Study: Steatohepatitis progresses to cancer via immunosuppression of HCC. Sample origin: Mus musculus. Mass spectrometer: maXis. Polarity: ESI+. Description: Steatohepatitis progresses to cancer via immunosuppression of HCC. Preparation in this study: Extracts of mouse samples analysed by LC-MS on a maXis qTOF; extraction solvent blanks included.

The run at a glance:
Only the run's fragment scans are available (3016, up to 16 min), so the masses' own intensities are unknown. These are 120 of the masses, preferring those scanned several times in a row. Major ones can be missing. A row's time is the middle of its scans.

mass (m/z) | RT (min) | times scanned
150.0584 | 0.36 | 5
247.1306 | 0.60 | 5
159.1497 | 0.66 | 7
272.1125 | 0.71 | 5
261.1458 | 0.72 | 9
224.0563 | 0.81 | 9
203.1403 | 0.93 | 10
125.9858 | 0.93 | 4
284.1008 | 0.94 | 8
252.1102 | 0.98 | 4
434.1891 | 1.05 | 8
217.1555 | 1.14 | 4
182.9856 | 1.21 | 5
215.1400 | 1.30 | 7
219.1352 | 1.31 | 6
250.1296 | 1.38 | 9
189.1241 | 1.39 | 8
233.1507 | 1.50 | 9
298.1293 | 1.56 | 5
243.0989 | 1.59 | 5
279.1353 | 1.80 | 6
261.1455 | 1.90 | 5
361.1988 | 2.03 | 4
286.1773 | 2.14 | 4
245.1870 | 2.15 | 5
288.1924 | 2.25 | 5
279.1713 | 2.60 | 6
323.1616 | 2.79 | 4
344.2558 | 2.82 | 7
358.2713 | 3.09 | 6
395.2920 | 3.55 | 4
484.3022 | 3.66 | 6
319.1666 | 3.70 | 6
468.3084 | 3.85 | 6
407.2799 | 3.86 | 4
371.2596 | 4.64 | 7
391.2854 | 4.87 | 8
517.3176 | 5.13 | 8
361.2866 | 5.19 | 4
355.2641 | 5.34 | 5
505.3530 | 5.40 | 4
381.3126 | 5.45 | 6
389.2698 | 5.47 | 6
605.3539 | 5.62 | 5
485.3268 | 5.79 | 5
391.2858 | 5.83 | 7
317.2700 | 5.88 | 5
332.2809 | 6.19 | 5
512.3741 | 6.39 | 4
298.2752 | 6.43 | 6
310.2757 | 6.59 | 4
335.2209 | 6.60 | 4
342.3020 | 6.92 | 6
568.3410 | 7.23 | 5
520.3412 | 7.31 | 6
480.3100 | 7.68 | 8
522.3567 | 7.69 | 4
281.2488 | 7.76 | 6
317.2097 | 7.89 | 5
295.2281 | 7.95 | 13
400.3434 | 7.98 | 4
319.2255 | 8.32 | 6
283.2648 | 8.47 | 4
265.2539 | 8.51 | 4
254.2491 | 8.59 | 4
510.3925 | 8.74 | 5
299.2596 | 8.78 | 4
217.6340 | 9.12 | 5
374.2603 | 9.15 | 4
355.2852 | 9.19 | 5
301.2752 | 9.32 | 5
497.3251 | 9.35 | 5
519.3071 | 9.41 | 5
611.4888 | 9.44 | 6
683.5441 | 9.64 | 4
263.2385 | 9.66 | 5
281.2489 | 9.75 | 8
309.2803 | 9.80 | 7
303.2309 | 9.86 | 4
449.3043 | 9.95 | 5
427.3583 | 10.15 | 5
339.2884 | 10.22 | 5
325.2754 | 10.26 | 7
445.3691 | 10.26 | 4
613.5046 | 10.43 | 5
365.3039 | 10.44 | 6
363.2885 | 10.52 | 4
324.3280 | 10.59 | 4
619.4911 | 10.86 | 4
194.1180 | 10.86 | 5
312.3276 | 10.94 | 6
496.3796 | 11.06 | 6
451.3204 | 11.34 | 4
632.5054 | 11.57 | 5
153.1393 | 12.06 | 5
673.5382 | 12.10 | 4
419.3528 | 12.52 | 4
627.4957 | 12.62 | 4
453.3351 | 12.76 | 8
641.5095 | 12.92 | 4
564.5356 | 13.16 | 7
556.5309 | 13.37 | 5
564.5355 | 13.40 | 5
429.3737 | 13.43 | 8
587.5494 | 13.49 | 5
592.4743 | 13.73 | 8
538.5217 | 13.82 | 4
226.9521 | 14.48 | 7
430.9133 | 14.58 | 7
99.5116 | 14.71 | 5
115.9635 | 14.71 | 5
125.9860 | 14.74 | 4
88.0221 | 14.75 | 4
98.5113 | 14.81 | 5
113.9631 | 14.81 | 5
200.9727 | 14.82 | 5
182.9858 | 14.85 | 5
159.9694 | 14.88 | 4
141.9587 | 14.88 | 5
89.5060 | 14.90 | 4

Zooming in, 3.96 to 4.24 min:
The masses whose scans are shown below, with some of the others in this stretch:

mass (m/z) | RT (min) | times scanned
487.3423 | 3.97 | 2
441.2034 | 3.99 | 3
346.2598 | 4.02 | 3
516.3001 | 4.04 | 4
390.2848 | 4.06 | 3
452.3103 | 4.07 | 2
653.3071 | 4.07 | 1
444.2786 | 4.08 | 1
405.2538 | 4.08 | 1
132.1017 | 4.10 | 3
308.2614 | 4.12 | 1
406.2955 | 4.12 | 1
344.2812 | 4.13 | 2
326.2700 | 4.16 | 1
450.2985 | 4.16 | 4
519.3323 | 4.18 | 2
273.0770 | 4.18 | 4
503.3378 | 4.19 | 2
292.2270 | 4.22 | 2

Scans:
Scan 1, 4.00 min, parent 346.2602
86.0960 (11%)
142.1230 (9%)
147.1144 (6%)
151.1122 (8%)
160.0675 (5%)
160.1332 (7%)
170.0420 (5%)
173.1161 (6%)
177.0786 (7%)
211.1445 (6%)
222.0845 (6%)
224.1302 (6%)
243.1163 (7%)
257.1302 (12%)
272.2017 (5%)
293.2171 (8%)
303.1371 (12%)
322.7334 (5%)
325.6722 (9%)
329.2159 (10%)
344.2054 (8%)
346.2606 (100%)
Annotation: Best ion formula, uncertain: C18H36NO5+. The call may need more than this one scan.

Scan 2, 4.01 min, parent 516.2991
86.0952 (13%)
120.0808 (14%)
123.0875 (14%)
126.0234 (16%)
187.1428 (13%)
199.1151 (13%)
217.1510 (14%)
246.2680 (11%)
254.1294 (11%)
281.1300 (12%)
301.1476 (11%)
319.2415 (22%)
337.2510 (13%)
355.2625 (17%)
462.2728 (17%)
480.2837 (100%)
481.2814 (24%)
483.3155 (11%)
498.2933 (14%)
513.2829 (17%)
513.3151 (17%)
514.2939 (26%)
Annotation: The ion is C26H46NO7S+.

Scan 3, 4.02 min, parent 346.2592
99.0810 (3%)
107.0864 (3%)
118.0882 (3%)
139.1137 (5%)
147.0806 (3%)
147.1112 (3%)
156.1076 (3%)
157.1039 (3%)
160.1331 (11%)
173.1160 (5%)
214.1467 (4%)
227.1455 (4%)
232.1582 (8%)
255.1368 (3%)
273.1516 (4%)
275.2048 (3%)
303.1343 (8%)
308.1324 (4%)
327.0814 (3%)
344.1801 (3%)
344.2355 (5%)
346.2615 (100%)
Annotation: Fragments with one fitting formula: 99.0810 C6H11O+.

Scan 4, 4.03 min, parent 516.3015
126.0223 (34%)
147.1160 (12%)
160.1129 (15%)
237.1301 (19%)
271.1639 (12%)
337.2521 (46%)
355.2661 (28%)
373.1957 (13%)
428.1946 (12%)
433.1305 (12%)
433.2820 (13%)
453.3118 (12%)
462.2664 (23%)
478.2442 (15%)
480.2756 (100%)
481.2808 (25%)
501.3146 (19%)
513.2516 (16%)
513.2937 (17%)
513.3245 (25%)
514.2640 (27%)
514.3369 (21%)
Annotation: The ion is C26H46NO7S+.

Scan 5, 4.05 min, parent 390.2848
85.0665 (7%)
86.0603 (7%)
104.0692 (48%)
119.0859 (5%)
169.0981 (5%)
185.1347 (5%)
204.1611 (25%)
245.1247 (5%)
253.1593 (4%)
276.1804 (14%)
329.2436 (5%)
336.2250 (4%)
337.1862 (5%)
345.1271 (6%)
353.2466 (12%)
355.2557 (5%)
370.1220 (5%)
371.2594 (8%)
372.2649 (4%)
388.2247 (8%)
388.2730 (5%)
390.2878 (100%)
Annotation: Fragments with one fitting formula: 119.0859 C9H11+, 86.0603 C4H8NO+.

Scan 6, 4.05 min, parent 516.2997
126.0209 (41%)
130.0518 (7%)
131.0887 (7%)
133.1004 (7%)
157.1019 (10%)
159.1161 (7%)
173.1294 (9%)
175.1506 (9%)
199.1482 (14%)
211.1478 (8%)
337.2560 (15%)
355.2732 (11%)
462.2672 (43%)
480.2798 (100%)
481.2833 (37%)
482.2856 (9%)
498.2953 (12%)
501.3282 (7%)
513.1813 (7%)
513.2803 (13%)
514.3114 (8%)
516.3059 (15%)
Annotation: Likely formula C26H45NO7S ([M+H]+, ion C26H46NO7S+). Likely class: Steroids and steroid derivatives.
Fragment ions: 480.2798 = C26H42NO5S+ (2 H2O lost); 462.2672 = C26H40NO4S+ (3 H2O lost); 337.2560 = C21H37OS+; 211.1478 = C16H19+; 199.1482 = C15H19+; 159.1161 = C12H15+; 157.1019 = C12H13+; 133.1004 = C10H13+; 131.0887 = C7H15S+
Chance of each structure for C26H45NO7S [M+H]+: taurohyocholic acid, CC(CCC(=O)NCCS(=O)(=O)O)C1CCC2C3C(O)C(O)C4CC(O)CCC4(C)C3CCC12C (0.14); CC(CCC(=O)NCCS(=O)(=O)O)C1CCC2C3(O)CCC4CC(O)CCC4(C)C3CC(O)C12C (0.09); not listed (0.77)

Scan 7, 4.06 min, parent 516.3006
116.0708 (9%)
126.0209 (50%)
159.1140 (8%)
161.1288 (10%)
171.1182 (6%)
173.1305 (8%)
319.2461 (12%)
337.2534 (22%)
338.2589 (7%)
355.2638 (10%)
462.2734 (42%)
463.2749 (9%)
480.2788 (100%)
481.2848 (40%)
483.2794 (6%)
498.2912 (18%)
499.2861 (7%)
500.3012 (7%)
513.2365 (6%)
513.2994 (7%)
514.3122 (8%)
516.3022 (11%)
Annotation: Tentatively taurohyocholic acid, CC(CCC(=O)NCCS(=O)(=O)O)C1CCC2C3C(O)C(O)C4CC(O)CCC4(C)C3CCC12C (C26H45NO7S, [M+H]+). Likely class: Steroids and steroid derivatives.
Fragment ions: 516.3022 = precursor; 498.2912 = C26H44NO6S+ (H2O lost); 480.2788 = C26H42NO5S+ (2 H2O lost); 355.2638 = C24H35O2+; 337.2534 = C24H33O+; 319.2461 = C21H35S+; 116.0708 = C5H10NO2+
Chance of each structure for C26H45NO7S [M+H]+: taurohyocholic acid, CC(CCC(=O)NCCS(=O)(=O)O)C1CCC2C3C(O)C(O)C4CC(O)CCC4(C)C3CCC12C (0.54); CC(CCC(=O)NCCS(=O)(=O)O)C1CCC2C3CC(O)C4CC(O)CCC4(C)C3CC(O)C12C (0.07); CC(CCC(=O)NCCS(=O)(=O)O)C1CCC2C3(O)CCC4CC(O)CCC4(C)C3CC(O)C12C (0.05); not listed (0.34)

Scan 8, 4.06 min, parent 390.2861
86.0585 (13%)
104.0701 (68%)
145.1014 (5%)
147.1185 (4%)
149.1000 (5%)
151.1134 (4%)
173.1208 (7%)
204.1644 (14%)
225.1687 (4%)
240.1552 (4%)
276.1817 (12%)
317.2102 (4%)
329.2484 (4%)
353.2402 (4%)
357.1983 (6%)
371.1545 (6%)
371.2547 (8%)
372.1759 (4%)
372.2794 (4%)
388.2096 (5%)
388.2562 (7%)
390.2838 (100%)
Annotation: Best ion formula, uncertain: C20H40NO6+.
Fragment ions: 390.2838 = precursor; 276.1817 = C13H26NO5+; 173.1208 = C12H15N+•; 145.1014 = C11H13+; 104.0701 = C4H10NO2+

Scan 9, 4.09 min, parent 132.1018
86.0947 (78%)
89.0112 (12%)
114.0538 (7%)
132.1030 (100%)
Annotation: Best ion formula, uncertain: C6H14NO2+.

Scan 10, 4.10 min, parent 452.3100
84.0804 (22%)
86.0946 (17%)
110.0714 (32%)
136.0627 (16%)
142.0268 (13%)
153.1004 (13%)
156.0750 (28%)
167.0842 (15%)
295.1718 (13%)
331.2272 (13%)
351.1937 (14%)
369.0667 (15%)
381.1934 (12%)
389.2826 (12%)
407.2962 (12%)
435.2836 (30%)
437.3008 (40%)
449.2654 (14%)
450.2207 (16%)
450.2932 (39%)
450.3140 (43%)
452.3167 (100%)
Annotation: Mass differences fit NH3 to 435.2836. Fragments with one fitting formula: 110.0714 C5H8N3+, 84.0804 C5H10N+. Possible markers: 110.0714 (histidine immonium), 84.0804 (lysine or pipecolate immonium).

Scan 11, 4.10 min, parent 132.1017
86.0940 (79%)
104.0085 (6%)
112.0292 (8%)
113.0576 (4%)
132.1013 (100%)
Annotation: Best ion formula, uncertain: C6H14NO2+.

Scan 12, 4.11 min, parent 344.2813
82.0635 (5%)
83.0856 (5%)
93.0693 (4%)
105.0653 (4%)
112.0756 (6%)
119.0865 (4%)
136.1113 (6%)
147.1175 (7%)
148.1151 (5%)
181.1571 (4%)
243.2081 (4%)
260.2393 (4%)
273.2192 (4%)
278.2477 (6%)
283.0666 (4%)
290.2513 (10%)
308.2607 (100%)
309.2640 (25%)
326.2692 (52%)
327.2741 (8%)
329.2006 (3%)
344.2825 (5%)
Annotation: The ion is C19H38NO4+. A better scan would help confirm this.

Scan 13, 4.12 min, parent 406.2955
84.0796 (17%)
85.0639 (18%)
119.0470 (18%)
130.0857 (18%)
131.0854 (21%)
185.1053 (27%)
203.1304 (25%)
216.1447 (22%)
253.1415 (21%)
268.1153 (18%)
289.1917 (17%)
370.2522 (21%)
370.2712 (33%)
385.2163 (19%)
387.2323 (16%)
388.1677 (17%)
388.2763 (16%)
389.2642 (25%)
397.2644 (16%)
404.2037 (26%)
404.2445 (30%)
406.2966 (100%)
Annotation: The ion is C24H40NO4+. A better scan would help confirm this.

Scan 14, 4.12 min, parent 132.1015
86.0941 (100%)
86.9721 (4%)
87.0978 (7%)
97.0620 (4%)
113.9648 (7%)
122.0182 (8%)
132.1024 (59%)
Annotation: The ion is C6H14NO2+. A better scan would help confirm this.

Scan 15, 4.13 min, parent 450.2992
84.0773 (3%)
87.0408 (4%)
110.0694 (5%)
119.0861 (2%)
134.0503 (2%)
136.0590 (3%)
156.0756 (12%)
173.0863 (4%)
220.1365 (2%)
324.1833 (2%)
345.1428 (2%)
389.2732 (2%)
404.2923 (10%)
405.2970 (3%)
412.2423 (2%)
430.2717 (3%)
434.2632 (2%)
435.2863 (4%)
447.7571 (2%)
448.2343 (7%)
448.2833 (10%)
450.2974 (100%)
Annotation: Best ion formula, uncertain: C24H40N3O5+. A better scan would help confirm this.

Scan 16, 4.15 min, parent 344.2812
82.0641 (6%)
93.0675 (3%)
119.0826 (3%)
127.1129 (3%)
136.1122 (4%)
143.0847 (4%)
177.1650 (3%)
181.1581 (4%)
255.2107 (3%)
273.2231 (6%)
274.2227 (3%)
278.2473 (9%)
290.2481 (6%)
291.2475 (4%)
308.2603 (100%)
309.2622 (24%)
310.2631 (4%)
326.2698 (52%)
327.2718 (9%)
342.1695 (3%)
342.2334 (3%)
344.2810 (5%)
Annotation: The ion is C19H38NO4+. A better scan would help confirm this.

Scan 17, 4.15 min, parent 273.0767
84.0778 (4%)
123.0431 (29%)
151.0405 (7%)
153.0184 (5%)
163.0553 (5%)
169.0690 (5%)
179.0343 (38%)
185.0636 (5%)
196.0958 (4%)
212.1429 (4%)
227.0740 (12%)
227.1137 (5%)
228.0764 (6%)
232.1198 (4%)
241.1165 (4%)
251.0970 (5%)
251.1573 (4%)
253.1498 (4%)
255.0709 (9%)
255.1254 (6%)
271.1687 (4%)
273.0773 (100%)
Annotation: The ion is C15H13O5+.

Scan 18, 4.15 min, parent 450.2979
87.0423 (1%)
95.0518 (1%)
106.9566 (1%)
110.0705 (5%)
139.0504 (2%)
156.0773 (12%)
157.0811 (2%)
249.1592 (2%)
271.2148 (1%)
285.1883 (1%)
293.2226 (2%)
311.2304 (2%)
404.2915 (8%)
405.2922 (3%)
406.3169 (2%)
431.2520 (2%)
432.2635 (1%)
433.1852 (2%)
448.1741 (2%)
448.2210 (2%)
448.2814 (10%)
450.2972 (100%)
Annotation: The ion is C24H40N3O5+. Likely class: Carboxylic acids and derivatives.
Fragment ions: 450.2972 = precursor; 432.2635 = C24H36N2O5+•; 404.2915 = C23H38N3O3+ (CH2O2 lost); 293.2226 = C17H29N2O2+; 249.1592 = C14H21N2O2+; 156.0773 = C6H10N3O2+; 139.0504 = C6H7N2O2+; 110.0705 = C5H8N3+

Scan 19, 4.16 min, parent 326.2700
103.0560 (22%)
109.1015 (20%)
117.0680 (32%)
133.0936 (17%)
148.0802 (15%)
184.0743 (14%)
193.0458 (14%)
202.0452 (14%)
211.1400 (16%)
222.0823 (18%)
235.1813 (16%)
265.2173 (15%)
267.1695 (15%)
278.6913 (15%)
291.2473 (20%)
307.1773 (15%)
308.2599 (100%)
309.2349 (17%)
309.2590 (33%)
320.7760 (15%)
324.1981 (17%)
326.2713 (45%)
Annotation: Best ion formula, uncertain: C19H36NO3+. Some main peaks are unassigned, so the spectrum may be mixed.

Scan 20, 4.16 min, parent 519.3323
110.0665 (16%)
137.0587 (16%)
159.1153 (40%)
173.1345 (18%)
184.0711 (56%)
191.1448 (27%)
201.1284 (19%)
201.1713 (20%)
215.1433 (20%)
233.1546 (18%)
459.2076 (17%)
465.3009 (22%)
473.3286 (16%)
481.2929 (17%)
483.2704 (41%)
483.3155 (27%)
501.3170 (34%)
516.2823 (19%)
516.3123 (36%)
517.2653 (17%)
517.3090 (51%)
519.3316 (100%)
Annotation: Mass differences fit 3 H2O to 465.3009.

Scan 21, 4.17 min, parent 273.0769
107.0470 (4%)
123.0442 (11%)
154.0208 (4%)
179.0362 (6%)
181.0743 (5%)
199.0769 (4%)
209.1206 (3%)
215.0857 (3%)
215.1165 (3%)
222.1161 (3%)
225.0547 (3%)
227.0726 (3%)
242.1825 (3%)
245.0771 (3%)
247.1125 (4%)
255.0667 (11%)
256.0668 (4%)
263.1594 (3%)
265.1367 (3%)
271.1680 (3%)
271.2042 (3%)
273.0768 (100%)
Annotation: Mass differences fit H2O to 255.0667, C2H2O3 to 199.0769. Fragments with one fitting formula: 123.0442 C7H7O2+.

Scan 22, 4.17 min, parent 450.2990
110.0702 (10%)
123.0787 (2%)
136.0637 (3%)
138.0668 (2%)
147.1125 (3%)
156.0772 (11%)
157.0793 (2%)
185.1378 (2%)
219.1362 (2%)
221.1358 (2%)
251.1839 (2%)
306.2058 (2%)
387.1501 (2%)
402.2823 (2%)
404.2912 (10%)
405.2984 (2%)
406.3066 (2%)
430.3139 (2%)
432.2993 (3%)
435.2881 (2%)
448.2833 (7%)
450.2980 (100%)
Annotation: Best ion formula, uncertain: C24H40N3O5+. A better scan would help confirm this.

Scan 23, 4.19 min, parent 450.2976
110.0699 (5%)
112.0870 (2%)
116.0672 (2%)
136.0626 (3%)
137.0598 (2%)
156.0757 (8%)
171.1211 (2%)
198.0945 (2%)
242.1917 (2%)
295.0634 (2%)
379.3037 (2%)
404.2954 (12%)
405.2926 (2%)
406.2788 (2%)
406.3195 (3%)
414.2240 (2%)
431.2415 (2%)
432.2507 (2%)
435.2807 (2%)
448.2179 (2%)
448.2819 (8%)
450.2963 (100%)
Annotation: Best ion formula, uncertain: C24H40N3O5+. A better scan would help confirm this.

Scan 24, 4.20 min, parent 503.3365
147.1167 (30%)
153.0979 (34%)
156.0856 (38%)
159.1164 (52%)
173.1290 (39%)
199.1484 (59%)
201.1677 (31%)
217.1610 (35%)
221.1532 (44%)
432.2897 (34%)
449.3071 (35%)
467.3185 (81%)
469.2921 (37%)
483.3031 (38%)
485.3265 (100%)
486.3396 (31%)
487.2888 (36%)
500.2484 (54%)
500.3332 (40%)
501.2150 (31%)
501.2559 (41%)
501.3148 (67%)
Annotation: Best ion formula, uncertain: C30H47O6+. A better scan would help confirm this.

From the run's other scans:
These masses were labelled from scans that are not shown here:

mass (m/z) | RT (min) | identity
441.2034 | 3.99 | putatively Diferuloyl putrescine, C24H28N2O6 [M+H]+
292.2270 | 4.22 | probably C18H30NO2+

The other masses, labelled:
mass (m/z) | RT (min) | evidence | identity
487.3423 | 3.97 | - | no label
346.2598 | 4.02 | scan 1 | tentatively C18H36NO5+
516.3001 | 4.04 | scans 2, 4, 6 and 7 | tentatively taurohyocholic acid, C26H45NO7S [M+H]+
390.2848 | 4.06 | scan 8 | tentatively C20H40NO6+
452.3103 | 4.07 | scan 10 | no label
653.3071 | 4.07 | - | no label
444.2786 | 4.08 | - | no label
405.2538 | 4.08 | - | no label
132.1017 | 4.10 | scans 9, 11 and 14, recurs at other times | tentatively C6H14NO2+ (perhaps background, or a peak's tail)
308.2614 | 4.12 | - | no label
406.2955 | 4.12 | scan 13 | probably C24H40NO4+
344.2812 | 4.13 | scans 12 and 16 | probably C19H38NO4+
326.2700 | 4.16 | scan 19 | tentatively C19H36NO3+ (the spectrum may be mixed)
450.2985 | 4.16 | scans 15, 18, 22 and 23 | tentatively C24H40N3O5+
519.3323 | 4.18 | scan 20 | no label
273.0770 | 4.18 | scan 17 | probably C15H13O5+
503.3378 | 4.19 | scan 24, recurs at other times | tentatively C30H47O6+ (perhaps background, or a peak's tail)